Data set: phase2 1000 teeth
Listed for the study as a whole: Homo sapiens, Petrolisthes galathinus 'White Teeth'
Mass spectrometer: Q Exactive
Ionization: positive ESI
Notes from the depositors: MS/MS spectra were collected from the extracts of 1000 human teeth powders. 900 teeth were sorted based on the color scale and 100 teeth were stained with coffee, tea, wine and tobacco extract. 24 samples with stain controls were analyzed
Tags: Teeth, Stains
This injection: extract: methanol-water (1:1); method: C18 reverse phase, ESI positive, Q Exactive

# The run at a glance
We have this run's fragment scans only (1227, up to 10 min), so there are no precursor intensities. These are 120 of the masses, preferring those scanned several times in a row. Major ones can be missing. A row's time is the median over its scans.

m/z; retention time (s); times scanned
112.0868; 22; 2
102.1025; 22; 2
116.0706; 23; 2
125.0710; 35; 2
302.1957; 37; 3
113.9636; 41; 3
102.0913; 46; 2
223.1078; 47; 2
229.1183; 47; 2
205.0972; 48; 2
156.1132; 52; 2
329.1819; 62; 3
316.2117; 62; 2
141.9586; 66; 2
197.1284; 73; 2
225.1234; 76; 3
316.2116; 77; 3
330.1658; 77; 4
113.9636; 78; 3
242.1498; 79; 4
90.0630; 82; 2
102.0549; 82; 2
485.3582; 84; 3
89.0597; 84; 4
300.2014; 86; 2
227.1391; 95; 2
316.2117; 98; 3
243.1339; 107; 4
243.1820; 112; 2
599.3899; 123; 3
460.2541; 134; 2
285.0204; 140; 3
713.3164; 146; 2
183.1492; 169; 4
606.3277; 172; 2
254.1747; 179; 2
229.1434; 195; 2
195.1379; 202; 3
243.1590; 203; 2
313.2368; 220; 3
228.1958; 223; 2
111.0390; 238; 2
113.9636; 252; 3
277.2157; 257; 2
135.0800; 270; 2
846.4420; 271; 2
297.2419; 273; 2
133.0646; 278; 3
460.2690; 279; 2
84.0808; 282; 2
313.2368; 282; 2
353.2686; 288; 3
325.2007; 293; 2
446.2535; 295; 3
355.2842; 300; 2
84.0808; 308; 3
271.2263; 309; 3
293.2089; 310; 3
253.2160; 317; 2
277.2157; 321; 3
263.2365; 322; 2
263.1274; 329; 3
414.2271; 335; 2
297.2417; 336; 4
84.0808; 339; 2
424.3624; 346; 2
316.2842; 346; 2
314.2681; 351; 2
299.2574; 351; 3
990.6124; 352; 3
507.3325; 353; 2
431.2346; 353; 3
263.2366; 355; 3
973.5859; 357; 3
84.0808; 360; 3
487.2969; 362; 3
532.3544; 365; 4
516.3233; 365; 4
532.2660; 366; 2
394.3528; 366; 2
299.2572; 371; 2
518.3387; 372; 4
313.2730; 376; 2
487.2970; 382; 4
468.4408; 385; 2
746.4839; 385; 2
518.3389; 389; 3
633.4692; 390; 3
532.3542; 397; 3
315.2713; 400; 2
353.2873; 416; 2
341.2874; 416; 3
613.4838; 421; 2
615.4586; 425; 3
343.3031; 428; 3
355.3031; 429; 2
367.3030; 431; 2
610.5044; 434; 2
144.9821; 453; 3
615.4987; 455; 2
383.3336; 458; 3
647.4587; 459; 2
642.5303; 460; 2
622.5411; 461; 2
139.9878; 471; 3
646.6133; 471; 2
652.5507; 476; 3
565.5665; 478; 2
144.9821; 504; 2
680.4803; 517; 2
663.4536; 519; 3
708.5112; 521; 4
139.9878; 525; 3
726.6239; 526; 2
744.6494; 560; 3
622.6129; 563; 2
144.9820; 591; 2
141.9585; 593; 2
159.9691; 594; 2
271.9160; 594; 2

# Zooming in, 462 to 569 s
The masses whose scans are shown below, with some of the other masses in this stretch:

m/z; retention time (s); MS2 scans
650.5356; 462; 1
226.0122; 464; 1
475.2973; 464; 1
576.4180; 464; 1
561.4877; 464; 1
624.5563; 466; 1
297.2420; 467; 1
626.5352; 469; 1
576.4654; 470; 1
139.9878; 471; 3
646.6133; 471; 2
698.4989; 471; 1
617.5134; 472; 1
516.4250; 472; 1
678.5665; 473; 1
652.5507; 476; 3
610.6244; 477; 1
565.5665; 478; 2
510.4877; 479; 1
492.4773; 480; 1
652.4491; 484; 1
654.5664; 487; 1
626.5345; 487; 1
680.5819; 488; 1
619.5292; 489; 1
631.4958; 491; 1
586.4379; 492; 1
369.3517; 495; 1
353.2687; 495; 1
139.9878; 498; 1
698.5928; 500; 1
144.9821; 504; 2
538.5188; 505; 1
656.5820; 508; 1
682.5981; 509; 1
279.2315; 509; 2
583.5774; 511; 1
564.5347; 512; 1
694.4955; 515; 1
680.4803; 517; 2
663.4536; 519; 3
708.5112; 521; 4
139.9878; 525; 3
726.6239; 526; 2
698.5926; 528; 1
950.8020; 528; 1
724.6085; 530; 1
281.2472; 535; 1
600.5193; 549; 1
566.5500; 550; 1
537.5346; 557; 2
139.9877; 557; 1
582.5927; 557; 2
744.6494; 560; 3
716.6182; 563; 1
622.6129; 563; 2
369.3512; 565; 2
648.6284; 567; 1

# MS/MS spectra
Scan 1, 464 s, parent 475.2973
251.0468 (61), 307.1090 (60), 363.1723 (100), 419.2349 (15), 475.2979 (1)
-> C28H44O4P+; most likely C28H43O4P as [M+H]+. No structure assigned. Class: Organic phosphoric acids and derivatives.
Fragment ions: 251.0468 C12H12O4P+; 307.1090 C16H20O4P+; 363.1723 C20H28O4P+; 419.2349 C24H36O4P+ loss of C4H8; 475.2979 C28H44O4P+ precursor
Possible structures for C28H43O4P [M+H]+ (probability): bis(2,4-ditert-butylphenyl) hydrogen phosphate, CC(C)(C)c1ccc(OP(=O)(O)Oc2ccc(C(C)(C)C)cc2C(C)(C)C)c(C(C)(C)C)c1: 36%; something else: 64%

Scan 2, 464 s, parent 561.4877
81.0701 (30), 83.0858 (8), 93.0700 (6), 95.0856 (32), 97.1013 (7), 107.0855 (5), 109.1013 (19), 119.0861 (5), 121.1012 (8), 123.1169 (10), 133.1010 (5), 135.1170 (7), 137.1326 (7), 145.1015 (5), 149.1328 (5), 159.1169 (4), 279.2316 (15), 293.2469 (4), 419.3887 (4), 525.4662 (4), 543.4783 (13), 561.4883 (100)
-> Ion formula C36H65O4+; adduct and structure open. Class: Fatty Acyls.
Fragment ions: 81.0701 C6H9+; 83.0858 C6H11+; 93.0700 C7H9+; 95.0856 C7H11+; 97.1013 C7H13+; 107.0855 C8H11+; 109.1013 C8H13+; 119.0861 C9H11+; 121.1012 C9H13+; 123.1169 C9H15+; 133.1010 C10H13+; 135.1170 C10H15+; 137.1326 C10H17+; 145.1015 C11H13+; 149.1328 C11H17+; 159.1169 C12H15+; 279.2316 C18H31O2+; 293.2469 C19H33O2+; 419.3887 C28H51O2+; 525.4662 C36H61O2+ loss of 2 H2O; 543.4783 C36H63O3+ loss of H2O; 561.4883 C36H65O4+ precursor

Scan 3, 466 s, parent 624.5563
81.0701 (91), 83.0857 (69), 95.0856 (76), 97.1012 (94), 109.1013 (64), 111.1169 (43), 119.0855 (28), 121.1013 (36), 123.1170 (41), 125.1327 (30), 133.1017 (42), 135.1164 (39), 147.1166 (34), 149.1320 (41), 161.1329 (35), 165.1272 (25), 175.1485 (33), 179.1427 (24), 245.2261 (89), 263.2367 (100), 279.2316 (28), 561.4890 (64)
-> C38H74NO5+; most likely C38H70O5 as [M+NH4]+. No structure assigned.
Fragment ions: 81.0701 C6H9+; 83.0857 C6H11+; 95.0856 C7H11+; 97.1012 C7H13+; 109.1013 C8H13+; 111.1169 C8H15+; 119.0855 C9H11+; 121.1013 C9H13+; 123.1170 C9H15+; 125.1327 C9H17+; 133.1017 C10H13+; 135.1164 C10H15+; 147.1166 C11H15+; 149.1320 C11H17+; 161.1329 C12H17+; 165.1272 C11H17O+; 175.1485 C13H19+; 179.1427 C12H19O+; 245.2261 C18H29+; 263.2367 C18H31O+; 279.2316 C18H31O2+; 561.4890 C36H65O4+
Possible structures for C38H70O5 [M+NH4]+ (probability): CCCCCCC(O)CC=CCCCCCCCC(=O)OC(CC=CCCCCCCCC(=O)OCC)CCCCCC (in silico): 6%; 12-(14-hydroxyicos-11-enoyloxy)octadec-9-enoic acid, CCCCCCC(O)CC=CCCCCCCCCCC(=O)OC(CC=CCCCCCCCC(=O)O)CCCCCC: 6%; something else: 88%

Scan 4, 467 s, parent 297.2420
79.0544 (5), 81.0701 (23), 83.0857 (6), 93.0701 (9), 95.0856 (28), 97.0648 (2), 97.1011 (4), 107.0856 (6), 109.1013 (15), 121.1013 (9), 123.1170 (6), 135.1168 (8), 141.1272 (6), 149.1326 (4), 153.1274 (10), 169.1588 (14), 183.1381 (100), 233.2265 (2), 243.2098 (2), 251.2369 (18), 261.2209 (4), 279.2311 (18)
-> Ion formula C18H33O3+; adduct and structure open.
Fragment ions: 79.0544 C6H7+; 81.0701 C6H9+; 83.0857 C6H11+; 93.0701 C7H9+; 95.0856 C7H11+; 107.0856 C8H11+; 109.1013 C8H13+; 121.1013 C9H13+; 123.1170 C9H15+; 135.1168 C10H15+; 141.1272 C9H17O+; 153.1274 C10H17O+; 169.1588 C11H21O+; 183.1381 C11H19O2+; 251.2369 C17H31O+ loss of CH2O2; 261.2209 C18H29O+ loss of 2 H2O; 279.2311 C18H31O2+ loss of H2O

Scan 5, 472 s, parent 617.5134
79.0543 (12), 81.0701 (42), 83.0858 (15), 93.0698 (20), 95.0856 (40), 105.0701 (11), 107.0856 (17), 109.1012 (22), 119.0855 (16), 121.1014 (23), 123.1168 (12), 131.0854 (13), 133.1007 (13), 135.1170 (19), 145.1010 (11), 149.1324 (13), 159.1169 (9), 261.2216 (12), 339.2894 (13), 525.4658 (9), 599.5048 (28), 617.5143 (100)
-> Best ion formula, uncertain: C39H69O5+.
Fragment ions: 79.0543 C6H7+; 81.0701 C6H9+; 83.0858 C6H11+; 93.0698 C7H9+; 95.0856 C7H11+; 105.0701 C8H9+; 107.0856 C8H11+; 109.1012 C8H13+; 119.0855 C9H11+; 121.1014 C9H13+; 123.1168 C9H15+; 131.0854 C10H11+; 133.1007 C10H13+; 135.1170 C10H15+; 145.1010 C11H13+; 149.1324 C11H17+; 159.1169 C12H15+; 261.2216 C18H29O+; 339.2894 C21H39O3+; 525.4658 C36H61O2+ loss of C3H8O3; 599.5048 C39H67O4+ loss of H2O; 617.5143 C39H69O5+ precursor

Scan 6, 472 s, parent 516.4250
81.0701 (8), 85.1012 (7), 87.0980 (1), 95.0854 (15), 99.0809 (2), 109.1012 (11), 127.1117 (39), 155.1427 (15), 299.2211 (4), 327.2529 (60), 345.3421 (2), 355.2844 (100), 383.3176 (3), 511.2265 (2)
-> C29H58NO6+; most likely C29H54O6 as [M+NH4]+. No structure assigned. Class: Glycerolipids.
Fragment ions: 81.0701 C6H9+; 85.1012 C6H13+; 95.0854 C7H11+; 109.1012 C8H13+; 127.1117 C8H15O+; 155.1427 C10H19O+; 299.2211 C17H31O4+; 327.2529 C19H35O4+; 355.2844 C21H39O4+

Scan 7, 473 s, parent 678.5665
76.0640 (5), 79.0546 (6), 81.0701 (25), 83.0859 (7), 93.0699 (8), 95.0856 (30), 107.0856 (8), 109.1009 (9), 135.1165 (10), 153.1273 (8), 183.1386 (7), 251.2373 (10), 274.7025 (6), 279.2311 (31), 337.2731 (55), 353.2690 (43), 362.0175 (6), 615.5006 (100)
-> Best ion formula, uncertain: C41H76NO6+.
Fragment ions: 79.0546 C6H7+; 81.0701 C6H9+; 83.0859 C6H11+; 93.0699 C7H9+; 95.0856 C7H11+; 107.0856 C8H11+; 109.1009 C8H13+; 135.1165 C10H15+; 153.1273 C10H17O+; 183.1386 C11H19O2+; 251.2373 C17H31O+; 279.2311 C18H31O2+; 337.2731 C21H37O3+; 353.2690 C21H37O4+; 615.5006 C39H67O5+

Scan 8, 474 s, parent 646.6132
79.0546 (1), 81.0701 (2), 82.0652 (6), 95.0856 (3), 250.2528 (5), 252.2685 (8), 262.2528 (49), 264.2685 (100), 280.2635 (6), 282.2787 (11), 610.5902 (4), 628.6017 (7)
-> [M+H]+ of Cer 42:3;O2, C42H79NO3 (rule-based lipid annotation). Sum composition; the individual chains are not resolved.
Fragment ions: 82.0652 C5H8N+; 250.2528 C17H32N+; 252.2685 C17H34N+; 262.2528 C18H32N+; 264.2685 C18H34N+; 280.2635 C18H34NO+; 282.2787 C18H36NO+; 610.5902 C42H76NO+ loss of 2 H2O; 628.6017 C42H78NO2+ loss of H2O

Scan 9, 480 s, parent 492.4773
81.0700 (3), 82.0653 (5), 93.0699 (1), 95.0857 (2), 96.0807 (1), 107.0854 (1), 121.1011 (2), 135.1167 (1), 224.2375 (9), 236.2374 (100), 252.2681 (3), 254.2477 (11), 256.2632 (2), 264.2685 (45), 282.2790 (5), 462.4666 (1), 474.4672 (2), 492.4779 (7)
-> Lipid: Cer 32:1;O2 (C32H63NO3, [M+H-H2O]+).
Fragment ions: 82.0653 C5H8N+; 224.2375 C15H30N+; 236.2374 C16H30N+; 254.2477 C16H32NO+; 264.2685 C18H34N+; 282.2790 C18H36NO+; 492.4779 C32H62NO2+ precursor

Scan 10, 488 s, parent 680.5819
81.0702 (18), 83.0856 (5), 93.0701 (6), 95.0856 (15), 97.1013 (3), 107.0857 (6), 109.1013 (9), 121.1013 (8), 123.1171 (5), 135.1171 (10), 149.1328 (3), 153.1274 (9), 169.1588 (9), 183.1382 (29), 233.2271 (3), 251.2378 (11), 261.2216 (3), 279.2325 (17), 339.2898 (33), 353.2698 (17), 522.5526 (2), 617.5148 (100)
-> Best ion formula, uncertain: C41H78NO6+.
Fragment ions: 81.0702 C6H9+; 83.0856 C6H11+; 93.0701 C7H9+; 95.0856 C7H11+; 107.0857 C8H11+; 109.1013 C8H13+; 121.1013 C9H13+; 123.1171 C9H15+; 135.1171 C10H15+; 153.1274 C10H17O+; 169.1588 C11H21O+; 183.1382 C11H19O2+; 251.2378 C17H31O+; 279.2325 C18H31O2+; 339.2898 C21H39O3+; 353.2698 C21H37O4+; 617.5148 C39H69O5+

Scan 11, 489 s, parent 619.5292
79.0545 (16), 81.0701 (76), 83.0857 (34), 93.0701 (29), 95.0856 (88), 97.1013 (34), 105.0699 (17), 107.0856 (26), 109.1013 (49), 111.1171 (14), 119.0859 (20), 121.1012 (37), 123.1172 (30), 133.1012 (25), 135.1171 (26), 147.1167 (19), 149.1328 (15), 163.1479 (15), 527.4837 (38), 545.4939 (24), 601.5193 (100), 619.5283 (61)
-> Best ion formula, uncertain: C39H71O5+.
Fragment ions: 79.0545 C6H7+; 81.0701 C6H9+; 83.0857 C6H11+; 93.0701 C7H9+; 95.0856 C7H11+; 97.1013 C7H13+; 105.0699 C8H9+; 107.0856 C8H11+; 109.1013 C8H13+; 111.1171 C8H15+; 119.0859 C9H11+; 121.1012 C9H13+; 123.1172 C9H15+; 133.1012 C10H13+; 135.1171 C10H15+; 147.1167 C11H15+; 149.1328 C11H17+; 163.1479 C12H19+; 527.4837 C36H63O2+ loss of C3H8O3; 545.4939 C36H65O3+ loss of C3H6O2; 601.5193 C39H69O4+ loss of H2O; 619.5283 C39H71O5+ precursor

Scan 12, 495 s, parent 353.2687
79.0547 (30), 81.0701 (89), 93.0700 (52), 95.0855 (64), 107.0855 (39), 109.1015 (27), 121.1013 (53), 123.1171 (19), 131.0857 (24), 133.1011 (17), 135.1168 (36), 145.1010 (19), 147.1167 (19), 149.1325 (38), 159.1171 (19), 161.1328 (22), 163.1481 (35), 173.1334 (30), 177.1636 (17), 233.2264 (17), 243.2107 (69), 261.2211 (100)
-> [M+H]+ of MG 18:3, C21H36O4.
Fragment ions: 79.0547 C6H7+; 81.0701 C6H9+; 93.0700 C7H9+; 95.0855 C7H11+; 107.0855 C8H11+; 109.1015 C8H13+; 121.1013 C9H13+; 123.1171 C9H15+; 131.0857 C10H11+; 133.1011 C10H13+; 135.1168 C10H15+; 145.1010 C11H13+; 147.1167 C11H15+; 149.1325 C11H17+; 159.1171 C12H15+; 161.1328 C12H17+; 163.1481 C12H19+; 173.1334 C13H17+; 177.1636 C13H21+; 233.2264 C17H29+; 243.2107 C18H27+; 261.2211 C18H29O+ loss of C3H8O3

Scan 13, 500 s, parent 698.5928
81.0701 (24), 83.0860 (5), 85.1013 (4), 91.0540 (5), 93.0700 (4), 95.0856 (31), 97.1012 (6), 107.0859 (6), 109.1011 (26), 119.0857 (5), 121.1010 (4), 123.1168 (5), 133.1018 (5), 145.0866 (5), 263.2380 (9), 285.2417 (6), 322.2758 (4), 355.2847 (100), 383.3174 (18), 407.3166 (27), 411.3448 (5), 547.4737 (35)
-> Best ion formula, uncertain: C41H80NO7+.
Fragment ions: 81.0701 C6H9+; 83.0860 C6H11+; 85.1013 C6H13+; 91.0540 C7H7+; 93.0700 C7H9+; 95.0856 C7H11+; 97.1012 C7H13+; 107.0859 C8H11+; 109.1011 C8H13+; 119.0857 C9H11+; 121.1010 C9H13+; 123.1168 C9H15+; 133.1018 C10H13+; 145.0866 C7H13O3+; 263.2380 C18H31O+; 285.2417 C17H33O3+; 355.2847 C21H39O4+; 383.3174 C26H41NO+•

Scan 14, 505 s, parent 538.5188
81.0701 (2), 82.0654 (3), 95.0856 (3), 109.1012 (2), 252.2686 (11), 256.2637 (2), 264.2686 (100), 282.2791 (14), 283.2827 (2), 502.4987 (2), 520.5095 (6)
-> ceramide; Cer 18:1;O2/16:0; C34H67NO3; [M+H]+.
Fragment ions: 252.2686 C17H34N+; 264.2686 C18H34N+; 282.2791 C18H36NO+; 520.5095 C34H66NO2+ loss of H2O

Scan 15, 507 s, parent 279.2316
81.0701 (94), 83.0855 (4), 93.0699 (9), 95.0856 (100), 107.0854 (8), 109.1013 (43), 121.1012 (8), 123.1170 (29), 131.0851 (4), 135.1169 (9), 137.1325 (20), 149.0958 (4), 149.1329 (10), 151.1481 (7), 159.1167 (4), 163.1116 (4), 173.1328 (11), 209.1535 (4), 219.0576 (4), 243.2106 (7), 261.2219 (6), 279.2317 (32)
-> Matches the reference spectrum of FA 18:3: C18H30O2, ion [M+H]+. (fatty acid).
Fragment ions: 81.0701 C6H9+; 83.0855 C6H11+; 93.0699 C7H9+; 95.0856 C7H11+; 107.0854 C8H11+; 109.1013 C8H13+; 121.1012 C9H13+; 123.1170 C9H15+; 131.0851 C10H11+; 135.1169 C10H15+; 137.1325 C10H17+; 149.0958 C10H13O+; 149.1329 C11H17+; 151.1481 C11H19+; 163.1116 C11H15O+; 209.1535 C13H21O2+ loss of C5H10; 243.2106 C18H27+ loss of 2 H2O; 261.2219 C18H29O+ loss of H2O; 279.2317 C18H31O2+ precursor

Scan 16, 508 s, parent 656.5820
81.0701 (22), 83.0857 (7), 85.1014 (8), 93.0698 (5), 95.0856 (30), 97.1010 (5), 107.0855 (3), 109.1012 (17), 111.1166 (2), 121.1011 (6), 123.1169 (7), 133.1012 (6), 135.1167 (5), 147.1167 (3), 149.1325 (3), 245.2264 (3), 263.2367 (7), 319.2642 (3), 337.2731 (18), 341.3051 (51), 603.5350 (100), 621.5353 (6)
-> Best ion formula, uncertain: C39H78NO6+. The call may need more than this one scan.
Fragment ions: 81.0701 C6H9+; 83.0857 C6H11+; 85.1014 C6H13+; 93.0698 C7H9+; 95.0856 C7H11+; 97.1010 C7H13+; 109.1012 C8H13+; 121.1011 C9H13+; 123.1169 C9H15+; 133.1012 C10H13+; 135.1167 C10H15+; 263.2367 C18H31O+; 337.2731 C21H37O3+; 341.3051 C21H41O3+; 603.5350 C39H71O4+ loss of 2 H2O + NH3

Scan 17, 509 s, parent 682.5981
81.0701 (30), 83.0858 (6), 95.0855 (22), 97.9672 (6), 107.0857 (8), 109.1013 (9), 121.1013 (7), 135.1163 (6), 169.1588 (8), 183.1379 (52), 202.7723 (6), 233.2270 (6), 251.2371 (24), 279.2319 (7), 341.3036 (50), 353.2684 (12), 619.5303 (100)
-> Best ion formula, uncertain: C41H80NO6+.
Fragment ions: 81.0701 C6H9+; 83.0858 C6H11+; 95.0855 C7H11+; 107.0857 C8H11+; 109.1013 C8H13+; 121.1013 C9H13+; 135.1163 C10H15+; 169.1588 C11H21O+; 183.1379 C11H19O2+; 233.2270 C17H29+; 251.2371 C17H31O+; 279.2319 C18H31O2+; 341.3036 C21H41O3+; 353.2684 C21H37O4+; 619.5303 C39H71O5+

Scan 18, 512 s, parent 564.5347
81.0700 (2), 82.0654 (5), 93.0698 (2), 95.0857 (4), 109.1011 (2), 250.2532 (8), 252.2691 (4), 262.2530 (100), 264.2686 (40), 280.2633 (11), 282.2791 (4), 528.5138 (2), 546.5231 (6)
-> Lipid: Cer 36:2;O2 (C36H69NO3, [M+H]+).
Fragment ions: 82.0654 C5H8N+; 250.2532 C17H32N+; 262.2530 C18H32N+; 264.2686 C18H34N+; 280.2633 C18H34NO+; 546.5231 C36H68NO2+ loss of H2O

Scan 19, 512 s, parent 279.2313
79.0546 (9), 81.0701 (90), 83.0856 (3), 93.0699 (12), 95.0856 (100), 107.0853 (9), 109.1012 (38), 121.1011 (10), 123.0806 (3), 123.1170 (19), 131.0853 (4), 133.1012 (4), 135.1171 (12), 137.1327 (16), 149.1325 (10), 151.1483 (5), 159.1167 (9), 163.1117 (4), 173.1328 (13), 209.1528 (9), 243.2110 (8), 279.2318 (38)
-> Lipid FA 18:3 (C18H30O2, [M+H]+), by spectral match. Belongs to fatty acid.
Fragment ions: 79.0546 C6H7+; 81.0701 C6H9+; 83.0856 C6H11+; 93.0699 C7H9+; 95.0856 C7H11+; 107.0853 C8H11+; 109.1012 C8H13+; 121.1011 C9H13+; 123.0806 C8H11O+; 123.1170 C9H15+; 131.0853 C10H11+; 133.1012 C10H13+; 135.1171 C10H15+; 137.1327 C10H17+; 149.1325 C11H17+; 151.1483 C11H19+; 163.1117 C11H15O+; 209.1528 C13H21O2+ loss of C5H10; 243.2110 C18H27+ loss of 2 H2O; 279.2318 C18H31O2+ precursor

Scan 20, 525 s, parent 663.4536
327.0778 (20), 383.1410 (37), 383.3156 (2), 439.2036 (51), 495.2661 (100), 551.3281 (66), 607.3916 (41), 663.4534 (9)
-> Neutral formula C42H63O4P ([M+H]+); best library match Tris(2,4-di-tert-butylphenyl)phosphate, SMILES C(C)(C)(C)c1ccc(OP(=O)(Oc2ccc(C(C)(C)C)cc2C(C)(C)C)Oc2ccc(C(C)(C)C)cc2C(C)(C)C)c(C(C)(C)C)c1. Class: Organic phosphoric acids and derivatives.
Fragment ions: 383.1410 C22H24O4P+; 439.2036 C26H32O4P+; 495.2661 C30H40O4P+; 551.3281 C34H48O4P+; 607.3916 C38H56O4P+ loss of C4H8; 663.4534 C42H64O4P+ precursor

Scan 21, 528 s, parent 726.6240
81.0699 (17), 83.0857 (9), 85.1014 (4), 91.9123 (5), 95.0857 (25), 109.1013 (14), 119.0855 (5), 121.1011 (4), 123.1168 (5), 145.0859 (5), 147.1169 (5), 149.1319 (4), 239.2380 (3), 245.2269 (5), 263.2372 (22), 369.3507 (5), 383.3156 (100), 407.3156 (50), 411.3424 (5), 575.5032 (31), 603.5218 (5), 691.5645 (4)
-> Best ion formula, uncertain: C43H84NO7+.
Fragment ions: 81.0699 C6H9+; 83.0857 C6H11+; 85.1014 C6H13+; 95.0857 C7H11+; 109.1013 C8H13+; 119.0855 C9H11+; 123.1168 C9H15+; 145.0859 C7H13O3+; 147.1169 C11H15+; 245.2269 C18H29+; 263.2372 C18H31O+; 369.3507 C27H45+; 383.3156 C23H43O4+; 603.5218 C35H71O7+

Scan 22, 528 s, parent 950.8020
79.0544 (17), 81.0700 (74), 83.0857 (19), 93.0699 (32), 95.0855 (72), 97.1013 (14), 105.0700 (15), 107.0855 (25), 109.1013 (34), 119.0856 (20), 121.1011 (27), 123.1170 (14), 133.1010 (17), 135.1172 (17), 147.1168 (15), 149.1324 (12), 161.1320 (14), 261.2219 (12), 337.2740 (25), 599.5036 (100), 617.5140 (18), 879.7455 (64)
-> Best ion formula, uncertain: C57H108NO9+.
Fragment ions: 79.0544 C6H7+; 81.0700 C6H9+; 83.0857 C6H11+; 93.0699 C7H9+; 95.0855 C7H11+; 97.1013 C7H13+; 105.0700 C8H9+; 107.0855 C8H11+; 109.1013 C8H13+; 119.0856 C9H11+; 121.1011 C9H13+; 123.1170 C9H15+; 133.1010 C10H13+; 135.1172 C10H15+; 147.1168 C11H15+; 149.1324 C11H17+; 161.1320 C12H17+; 261.2219 C18H29O+; 337.2740 C21H37O3+; 617.5140 C39H69O5+; 879.7455 C57H99O6+

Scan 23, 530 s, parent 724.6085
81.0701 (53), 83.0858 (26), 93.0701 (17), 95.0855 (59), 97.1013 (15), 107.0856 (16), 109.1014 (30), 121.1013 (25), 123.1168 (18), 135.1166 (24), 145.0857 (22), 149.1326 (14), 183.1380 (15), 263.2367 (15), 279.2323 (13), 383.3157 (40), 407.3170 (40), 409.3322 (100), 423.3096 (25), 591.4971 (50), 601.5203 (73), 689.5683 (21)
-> Best ion formula, uncertain: C43H82NO7+.
Fragment ions: 81.0701 C6H9+; 83.0858 C6H11+; 93.0701 C7H9+; 95.0855 C7H11+; 97.1013 C7H13+; 107.0856 C8H11+; 109.1014 C8H13+; 121.1013 C9H13+; 123.1168 C9H15+; 135.1166 C10H15+; 145.0857 C7H13O3+; 149.1326 C11H17+; 183.1380 C11H19O2+; 263.2367 C18H31O+; 279.2323 C18H31O2+; 383.3157 C23H43O4+; 407.3170 C25H43O4+; 409.3322 C25H45O4+; 423.3096 C25H43O5+; 591.4971 C37H67O5+

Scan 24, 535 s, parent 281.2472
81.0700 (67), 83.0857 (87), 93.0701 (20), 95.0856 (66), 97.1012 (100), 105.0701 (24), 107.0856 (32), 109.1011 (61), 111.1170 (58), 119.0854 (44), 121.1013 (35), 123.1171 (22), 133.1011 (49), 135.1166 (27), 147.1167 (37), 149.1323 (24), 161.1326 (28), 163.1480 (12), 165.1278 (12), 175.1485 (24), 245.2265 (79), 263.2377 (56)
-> Ion formula C18H33O2+; adduct and structure open. Class: Fatty Acyls.
Fragment ions: 81.0700 C6H9+; 83.0857 C6H11+; 93.0701 C7H9+; 95.0856 C7H11+; 97.1012 C7H13+; 105.0701 C8H9+; 107.0856 C8H11+; 109.1011 C8H13+; 111.1170 C8H15+; 119.0854 C9H11+; 121.1013 C9H13+; 123.1171 C9H15+; 133.1011 C10H13+; 135.1166 C10H15+; 147.1167 C11H15+; 149.1323 C11H17+; 163.1480 C12H19+; 165.1278 C11H17O+; 245.2265 C18H29+ loss of 2 H2O; 263.2377 C18H31O+ loss of H2O

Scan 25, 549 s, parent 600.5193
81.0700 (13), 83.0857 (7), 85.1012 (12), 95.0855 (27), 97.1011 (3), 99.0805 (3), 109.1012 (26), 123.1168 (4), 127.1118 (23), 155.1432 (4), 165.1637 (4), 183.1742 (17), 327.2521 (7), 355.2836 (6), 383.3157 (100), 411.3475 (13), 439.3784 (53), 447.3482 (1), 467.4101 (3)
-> Lipid: TG 32:0 (C35H66O6, [M+NH4]+).
Fragment ions: 81.0700 C6H9+; 83.0857 C6H11+; 85.1012 C6H13+; 95.0855 C7H11+; 109.1012 C8H13+; 123.1168 C9H15+; 127.1118 C8H15O+; 183.1742 C12H23O+; 327.2521 C19H35O4+; 355.2836 C21H39O4+; 383.3157 C23H43O4+; 411.3475 C25H47O4+; 439.3784 C27H51O4+

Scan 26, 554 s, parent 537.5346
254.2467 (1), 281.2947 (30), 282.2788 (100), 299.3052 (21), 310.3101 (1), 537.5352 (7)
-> Ion formula C34H69N2O2+; adduct and structure open. Class: Fatty Acyls.
Fragment ions: 281.2947 C18H37N2+; 282.2788 C18H36NO+; 299.3052 C18H39N2O+; 537.5352 C34H69N2O2+ precursor

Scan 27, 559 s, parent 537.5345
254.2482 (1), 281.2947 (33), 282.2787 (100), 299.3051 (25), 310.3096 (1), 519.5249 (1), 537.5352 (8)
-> Ion formula C34H69N2O2+; adduct and structure open. Class: Fatty Acyls.
Fragment ions: 281.2947 C18H37N2+; 282.2787 C18H36NO+; 299.3051 C18H39N2O+; 537.5352 C34H69N2O2+ precursor

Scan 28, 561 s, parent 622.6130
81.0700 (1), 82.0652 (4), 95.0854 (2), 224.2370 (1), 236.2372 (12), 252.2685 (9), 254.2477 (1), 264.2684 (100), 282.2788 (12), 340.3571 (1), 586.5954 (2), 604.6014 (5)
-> Cer 18:1;O2/22:0, C40H79NO3, [M+H]+; ceramide by its class-specific fragments.
Fragment ions: 236.2372 C16H30N+; 252.2685 C17H34N+; 264.2684 C18H34N+; 282.2788 C18H36NO+; 604.6014 C40H78NO2+ loss of H2O

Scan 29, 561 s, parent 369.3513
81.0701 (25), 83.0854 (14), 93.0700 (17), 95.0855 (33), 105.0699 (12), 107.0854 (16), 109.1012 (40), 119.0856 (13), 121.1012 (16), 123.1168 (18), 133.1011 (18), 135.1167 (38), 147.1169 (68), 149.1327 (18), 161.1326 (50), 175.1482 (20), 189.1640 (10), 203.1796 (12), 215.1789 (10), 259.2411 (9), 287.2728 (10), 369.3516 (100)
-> Ion formula C27H45+; adduct and structure open. Class: Steroids and steroid derivatives.
Fragment ions: 81.0701 C6H9+; 83.0854 C6H11+; 93.0700 C7H9+; 95.0855 C7H11+; 105.0699 C8H9+; 107.0854 C8H11+; 109.1012 C8H13+; 119.0856 C9H11+; 121.1012 C9H13+; 123.1168 C9H15+; 133.1011 C10H13+; 135.1167 C10H15+; 147.1169 C11H15+; 149.1327 C11H17+; 161.1326 C12H17+; 175.1482 C13H19+; 189.1640 C14H21+; 203.1796 C15H23+; 215.1789 C16H23+; 259.2411 C19H31+; 287.2728 C21H35+ loss of C6H10; 369.3516 C27H45+ precursor

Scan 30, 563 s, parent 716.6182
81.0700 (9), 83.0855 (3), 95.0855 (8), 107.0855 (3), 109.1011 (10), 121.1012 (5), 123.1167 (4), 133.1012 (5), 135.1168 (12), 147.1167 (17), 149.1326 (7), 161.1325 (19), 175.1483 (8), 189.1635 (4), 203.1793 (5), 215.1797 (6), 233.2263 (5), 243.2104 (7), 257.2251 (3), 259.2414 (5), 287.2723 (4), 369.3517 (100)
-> C45H82NO5+ fits the precursor's mass; [M+NH4]+ of C45H78O5. Structure not assigned.
Fragment ions: 81.0700 C6H9+; 95.0855 C7H11+; 109.1011 C8H13+; 121.1012 C9H13+; 123.1167 C9H15+; 133.1012 C10H13+; 135.1168 C10H15+; 147.1167 C11H15+; 149.1326 C11H17+; 161.1325 C12H17+; 175.1483 C13H19+; 189.1635 C14H21+; 203.1793 C15H23+; 215.1797 C16H23+; 233.2263 C17H29+; 243.2104 C18H27+; 259.2414 C19H31+; 369.3517 C27H45+

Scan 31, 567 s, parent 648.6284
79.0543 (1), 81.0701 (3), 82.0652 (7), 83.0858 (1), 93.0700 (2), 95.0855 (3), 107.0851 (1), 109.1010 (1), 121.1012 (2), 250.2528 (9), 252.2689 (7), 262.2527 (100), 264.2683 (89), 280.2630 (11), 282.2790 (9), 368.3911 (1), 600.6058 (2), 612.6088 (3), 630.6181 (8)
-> [M+H]+ of Cer 42:2;O2, C42H81NO3 (rule-based lipid annotation).
Fragment ions: 82.0652 C5H8N+; 250.2528 C17H32N+; 252.2689 C17H34N+; 262.2527 C18H32N+; 264.2683 C18H34N+; 280.2630 C18H34NO+; 282.2790 C18H36NO+; 630.6181 C42H80NO2+ loss of H2O

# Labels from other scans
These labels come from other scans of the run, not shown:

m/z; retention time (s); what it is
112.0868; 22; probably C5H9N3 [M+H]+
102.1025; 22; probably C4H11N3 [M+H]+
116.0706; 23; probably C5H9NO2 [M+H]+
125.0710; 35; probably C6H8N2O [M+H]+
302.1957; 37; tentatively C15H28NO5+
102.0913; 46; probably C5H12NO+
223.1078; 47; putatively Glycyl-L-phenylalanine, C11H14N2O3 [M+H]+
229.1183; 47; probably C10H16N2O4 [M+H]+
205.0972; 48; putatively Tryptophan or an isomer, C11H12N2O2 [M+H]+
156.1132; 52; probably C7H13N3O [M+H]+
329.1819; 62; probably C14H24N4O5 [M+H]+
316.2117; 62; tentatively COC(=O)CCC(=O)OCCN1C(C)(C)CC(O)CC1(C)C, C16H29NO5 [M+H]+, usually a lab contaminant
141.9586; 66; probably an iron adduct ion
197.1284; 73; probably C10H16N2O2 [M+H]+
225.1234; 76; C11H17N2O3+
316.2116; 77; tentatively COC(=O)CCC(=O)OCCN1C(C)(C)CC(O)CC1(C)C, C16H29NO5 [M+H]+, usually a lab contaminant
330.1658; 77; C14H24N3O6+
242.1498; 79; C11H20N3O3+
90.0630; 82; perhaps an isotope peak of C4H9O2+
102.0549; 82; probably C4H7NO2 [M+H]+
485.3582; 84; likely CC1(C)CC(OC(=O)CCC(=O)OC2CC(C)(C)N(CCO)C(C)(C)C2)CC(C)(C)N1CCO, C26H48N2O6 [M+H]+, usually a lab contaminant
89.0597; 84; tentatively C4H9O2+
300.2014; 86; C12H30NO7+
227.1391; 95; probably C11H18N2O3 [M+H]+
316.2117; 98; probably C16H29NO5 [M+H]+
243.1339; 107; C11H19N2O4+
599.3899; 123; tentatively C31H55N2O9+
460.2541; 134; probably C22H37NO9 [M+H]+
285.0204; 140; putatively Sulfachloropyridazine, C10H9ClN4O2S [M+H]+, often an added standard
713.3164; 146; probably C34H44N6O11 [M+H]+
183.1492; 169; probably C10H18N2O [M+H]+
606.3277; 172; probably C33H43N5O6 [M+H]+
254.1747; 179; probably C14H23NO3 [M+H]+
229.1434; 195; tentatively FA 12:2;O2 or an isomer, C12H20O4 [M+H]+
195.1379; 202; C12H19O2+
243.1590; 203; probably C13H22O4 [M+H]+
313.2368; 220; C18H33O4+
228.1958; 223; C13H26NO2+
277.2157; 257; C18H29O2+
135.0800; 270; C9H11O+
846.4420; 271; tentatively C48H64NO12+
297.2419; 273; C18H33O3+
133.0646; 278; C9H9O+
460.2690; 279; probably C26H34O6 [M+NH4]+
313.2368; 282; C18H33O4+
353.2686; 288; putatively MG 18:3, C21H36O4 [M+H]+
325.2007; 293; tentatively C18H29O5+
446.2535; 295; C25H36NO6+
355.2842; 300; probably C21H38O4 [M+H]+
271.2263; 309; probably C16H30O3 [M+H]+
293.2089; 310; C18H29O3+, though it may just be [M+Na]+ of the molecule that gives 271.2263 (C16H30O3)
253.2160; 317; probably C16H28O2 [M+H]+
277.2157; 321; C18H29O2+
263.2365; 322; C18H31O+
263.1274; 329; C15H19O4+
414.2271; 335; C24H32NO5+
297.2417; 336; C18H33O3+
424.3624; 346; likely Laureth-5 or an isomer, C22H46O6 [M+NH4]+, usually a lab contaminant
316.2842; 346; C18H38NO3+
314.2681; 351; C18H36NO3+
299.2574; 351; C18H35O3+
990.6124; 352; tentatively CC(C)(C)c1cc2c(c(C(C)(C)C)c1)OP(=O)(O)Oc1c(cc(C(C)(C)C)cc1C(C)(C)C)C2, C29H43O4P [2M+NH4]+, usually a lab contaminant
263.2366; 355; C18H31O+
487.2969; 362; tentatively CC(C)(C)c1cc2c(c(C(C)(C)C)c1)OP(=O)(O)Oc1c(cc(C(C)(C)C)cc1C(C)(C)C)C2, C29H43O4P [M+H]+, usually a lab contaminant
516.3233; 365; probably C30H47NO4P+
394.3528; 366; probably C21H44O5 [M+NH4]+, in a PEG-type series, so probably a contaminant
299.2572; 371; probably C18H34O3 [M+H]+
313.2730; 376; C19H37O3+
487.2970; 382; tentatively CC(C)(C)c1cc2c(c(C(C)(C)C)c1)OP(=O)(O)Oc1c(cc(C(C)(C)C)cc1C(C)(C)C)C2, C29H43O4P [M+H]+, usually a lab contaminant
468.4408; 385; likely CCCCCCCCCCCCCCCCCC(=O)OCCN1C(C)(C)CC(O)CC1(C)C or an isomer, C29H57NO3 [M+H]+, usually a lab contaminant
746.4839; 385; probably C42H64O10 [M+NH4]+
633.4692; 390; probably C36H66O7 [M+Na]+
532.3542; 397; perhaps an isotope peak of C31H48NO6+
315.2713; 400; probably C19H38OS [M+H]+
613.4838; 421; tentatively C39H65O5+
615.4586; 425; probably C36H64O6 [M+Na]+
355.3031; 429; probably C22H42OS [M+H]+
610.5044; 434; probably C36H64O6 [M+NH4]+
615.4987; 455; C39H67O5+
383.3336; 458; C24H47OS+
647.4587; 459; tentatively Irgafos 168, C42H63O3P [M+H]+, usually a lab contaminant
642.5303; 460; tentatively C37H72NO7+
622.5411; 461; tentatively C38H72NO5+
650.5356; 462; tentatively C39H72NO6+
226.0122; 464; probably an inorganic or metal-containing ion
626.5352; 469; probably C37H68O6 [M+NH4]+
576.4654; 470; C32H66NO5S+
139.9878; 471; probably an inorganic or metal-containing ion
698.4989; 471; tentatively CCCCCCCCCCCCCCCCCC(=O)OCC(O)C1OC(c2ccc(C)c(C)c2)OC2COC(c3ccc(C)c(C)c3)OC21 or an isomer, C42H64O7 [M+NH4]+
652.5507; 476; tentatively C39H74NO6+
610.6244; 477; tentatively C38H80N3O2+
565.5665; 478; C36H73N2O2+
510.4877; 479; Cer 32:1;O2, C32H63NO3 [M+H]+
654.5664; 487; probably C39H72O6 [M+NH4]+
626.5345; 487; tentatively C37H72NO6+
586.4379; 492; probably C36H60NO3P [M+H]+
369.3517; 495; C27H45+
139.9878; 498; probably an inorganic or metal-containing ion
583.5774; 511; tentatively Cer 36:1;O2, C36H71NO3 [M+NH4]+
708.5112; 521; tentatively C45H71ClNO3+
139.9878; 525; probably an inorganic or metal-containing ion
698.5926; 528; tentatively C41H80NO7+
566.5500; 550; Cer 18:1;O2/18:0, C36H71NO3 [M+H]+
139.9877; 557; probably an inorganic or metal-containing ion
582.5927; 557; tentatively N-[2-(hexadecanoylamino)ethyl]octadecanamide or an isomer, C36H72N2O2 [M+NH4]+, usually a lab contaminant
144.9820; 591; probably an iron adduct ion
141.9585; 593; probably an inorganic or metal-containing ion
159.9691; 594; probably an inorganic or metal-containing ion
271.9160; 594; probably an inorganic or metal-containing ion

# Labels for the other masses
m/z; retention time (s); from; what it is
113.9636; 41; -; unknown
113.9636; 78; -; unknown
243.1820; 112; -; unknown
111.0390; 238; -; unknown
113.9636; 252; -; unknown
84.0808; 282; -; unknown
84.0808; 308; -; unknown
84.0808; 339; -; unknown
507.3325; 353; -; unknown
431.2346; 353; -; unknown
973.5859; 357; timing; probably [2M+H]+ of the molecule that gives 990.6124 (C29H43O4P), usually a lab contaminant
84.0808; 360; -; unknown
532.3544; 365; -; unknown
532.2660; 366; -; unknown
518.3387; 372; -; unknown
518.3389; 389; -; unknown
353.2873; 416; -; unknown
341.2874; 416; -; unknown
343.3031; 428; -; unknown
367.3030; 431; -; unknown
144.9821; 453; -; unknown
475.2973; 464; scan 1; probably C28H43O4P [M+H]+
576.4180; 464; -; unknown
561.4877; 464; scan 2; C36H65O4+
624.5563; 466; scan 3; probably C38H70O5 [M+NH4]+
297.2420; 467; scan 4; C18H33O3+
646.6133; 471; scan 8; Cer 42:3;O2, C42H79NO3 [M+H]+
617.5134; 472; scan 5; tentatively C39H69O5+
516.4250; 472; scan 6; probably C29H54O6 [M+NH4]+
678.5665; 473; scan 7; tentatively C41H76NO6+
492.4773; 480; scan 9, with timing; probably [M+H-H2O]+ of the molecule that gives 510.4877 (Cer 32:1;O2)
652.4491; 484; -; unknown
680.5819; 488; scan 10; tentatively C41H78NO6+
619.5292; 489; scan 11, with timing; probably [M+H-H2O]+ of the molecule that gives 654.5664 (C39H72O6)
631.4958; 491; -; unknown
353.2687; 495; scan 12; MG 18:3, C21H36O4 [M+H]+
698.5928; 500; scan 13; tentatively C41H80NO7+
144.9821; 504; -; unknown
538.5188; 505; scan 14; Cer 18:1;O2/16:0, C34H67NO3 [M+H]+
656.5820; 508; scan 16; tentatively C39H78NO6+
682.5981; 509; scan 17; tentatively C41H80NO6+
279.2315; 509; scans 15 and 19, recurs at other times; putatively FA 18:3, C18H30O2 [M+H]+ (perhaps background, or a peak's tail)
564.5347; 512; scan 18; Cer 36:2;O2, C36H69NO3 [M+H]+
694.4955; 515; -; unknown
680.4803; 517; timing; probably [M+NH4]+ of the molecule that gives 663.4536 (putatively Tris(2,4-di-tert-butylphenyl)phosphate), usually a lab contaminant
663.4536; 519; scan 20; putatively Tris(2,4-di-tert-butylphenyl)phosphate, C42H63O4P [M+H]+, usually a lab contaminant
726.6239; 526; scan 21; tentatively C43H84NO7+
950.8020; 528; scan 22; tentatively C57H108NO9+
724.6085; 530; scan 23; tentatively C43H82NO7+
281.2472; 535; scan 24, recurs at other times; C18H33O2+ (perhaps background, or a peak's tail)
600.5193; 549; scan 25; TG 32:0, C35H66O6 [M+NH4]+
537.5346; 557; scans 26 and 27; C34H69N2O2+
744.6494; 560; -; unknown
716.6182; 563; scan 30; probably C45H78O5 [M+NH4]+
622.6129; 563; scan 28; Cer 18:1;O2/22:0, C40H79NO3 [M+H]+
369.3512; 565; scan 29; C27H45+
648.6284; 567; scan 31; Cer 42:2;O2, C42H81NO3 [M+H]+

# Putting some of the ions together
- At 352 s, 2 masses probably come from one molecule, tentatively CC(C)(C)c1cc2c(c(C(C)(C)C)c1)OP(=O)(O)Oc1c(cc(C(C)(C)C)cc1C(C)(C)C)C2 (C29H43O4P), usually a lab contaminant: 990.6124 [2M+NH4]+ and 973.5859 [2M+H]+.
- At 479 s, 2 masses probably come from one molecule, Cer 32:1;O2 (C32H63NO3): 510.4877 [M+H]+ and 492.4773 [M+H-H2O]+.
- At 487 s, 2 masses probably come from one molecule, C39H72O6: 654.5664 [M+NH4]+ and 619.5292 [M+H-H2O]+.
- At 519 s, 2 masses probably come from one molecule, putatively Tris(2,4-di-tert-butylphenyl)phosphate (C42H63O4P), usually a lab contaminant: 663.4536 [M+H]+ and 680.4803 [M+NH4]+.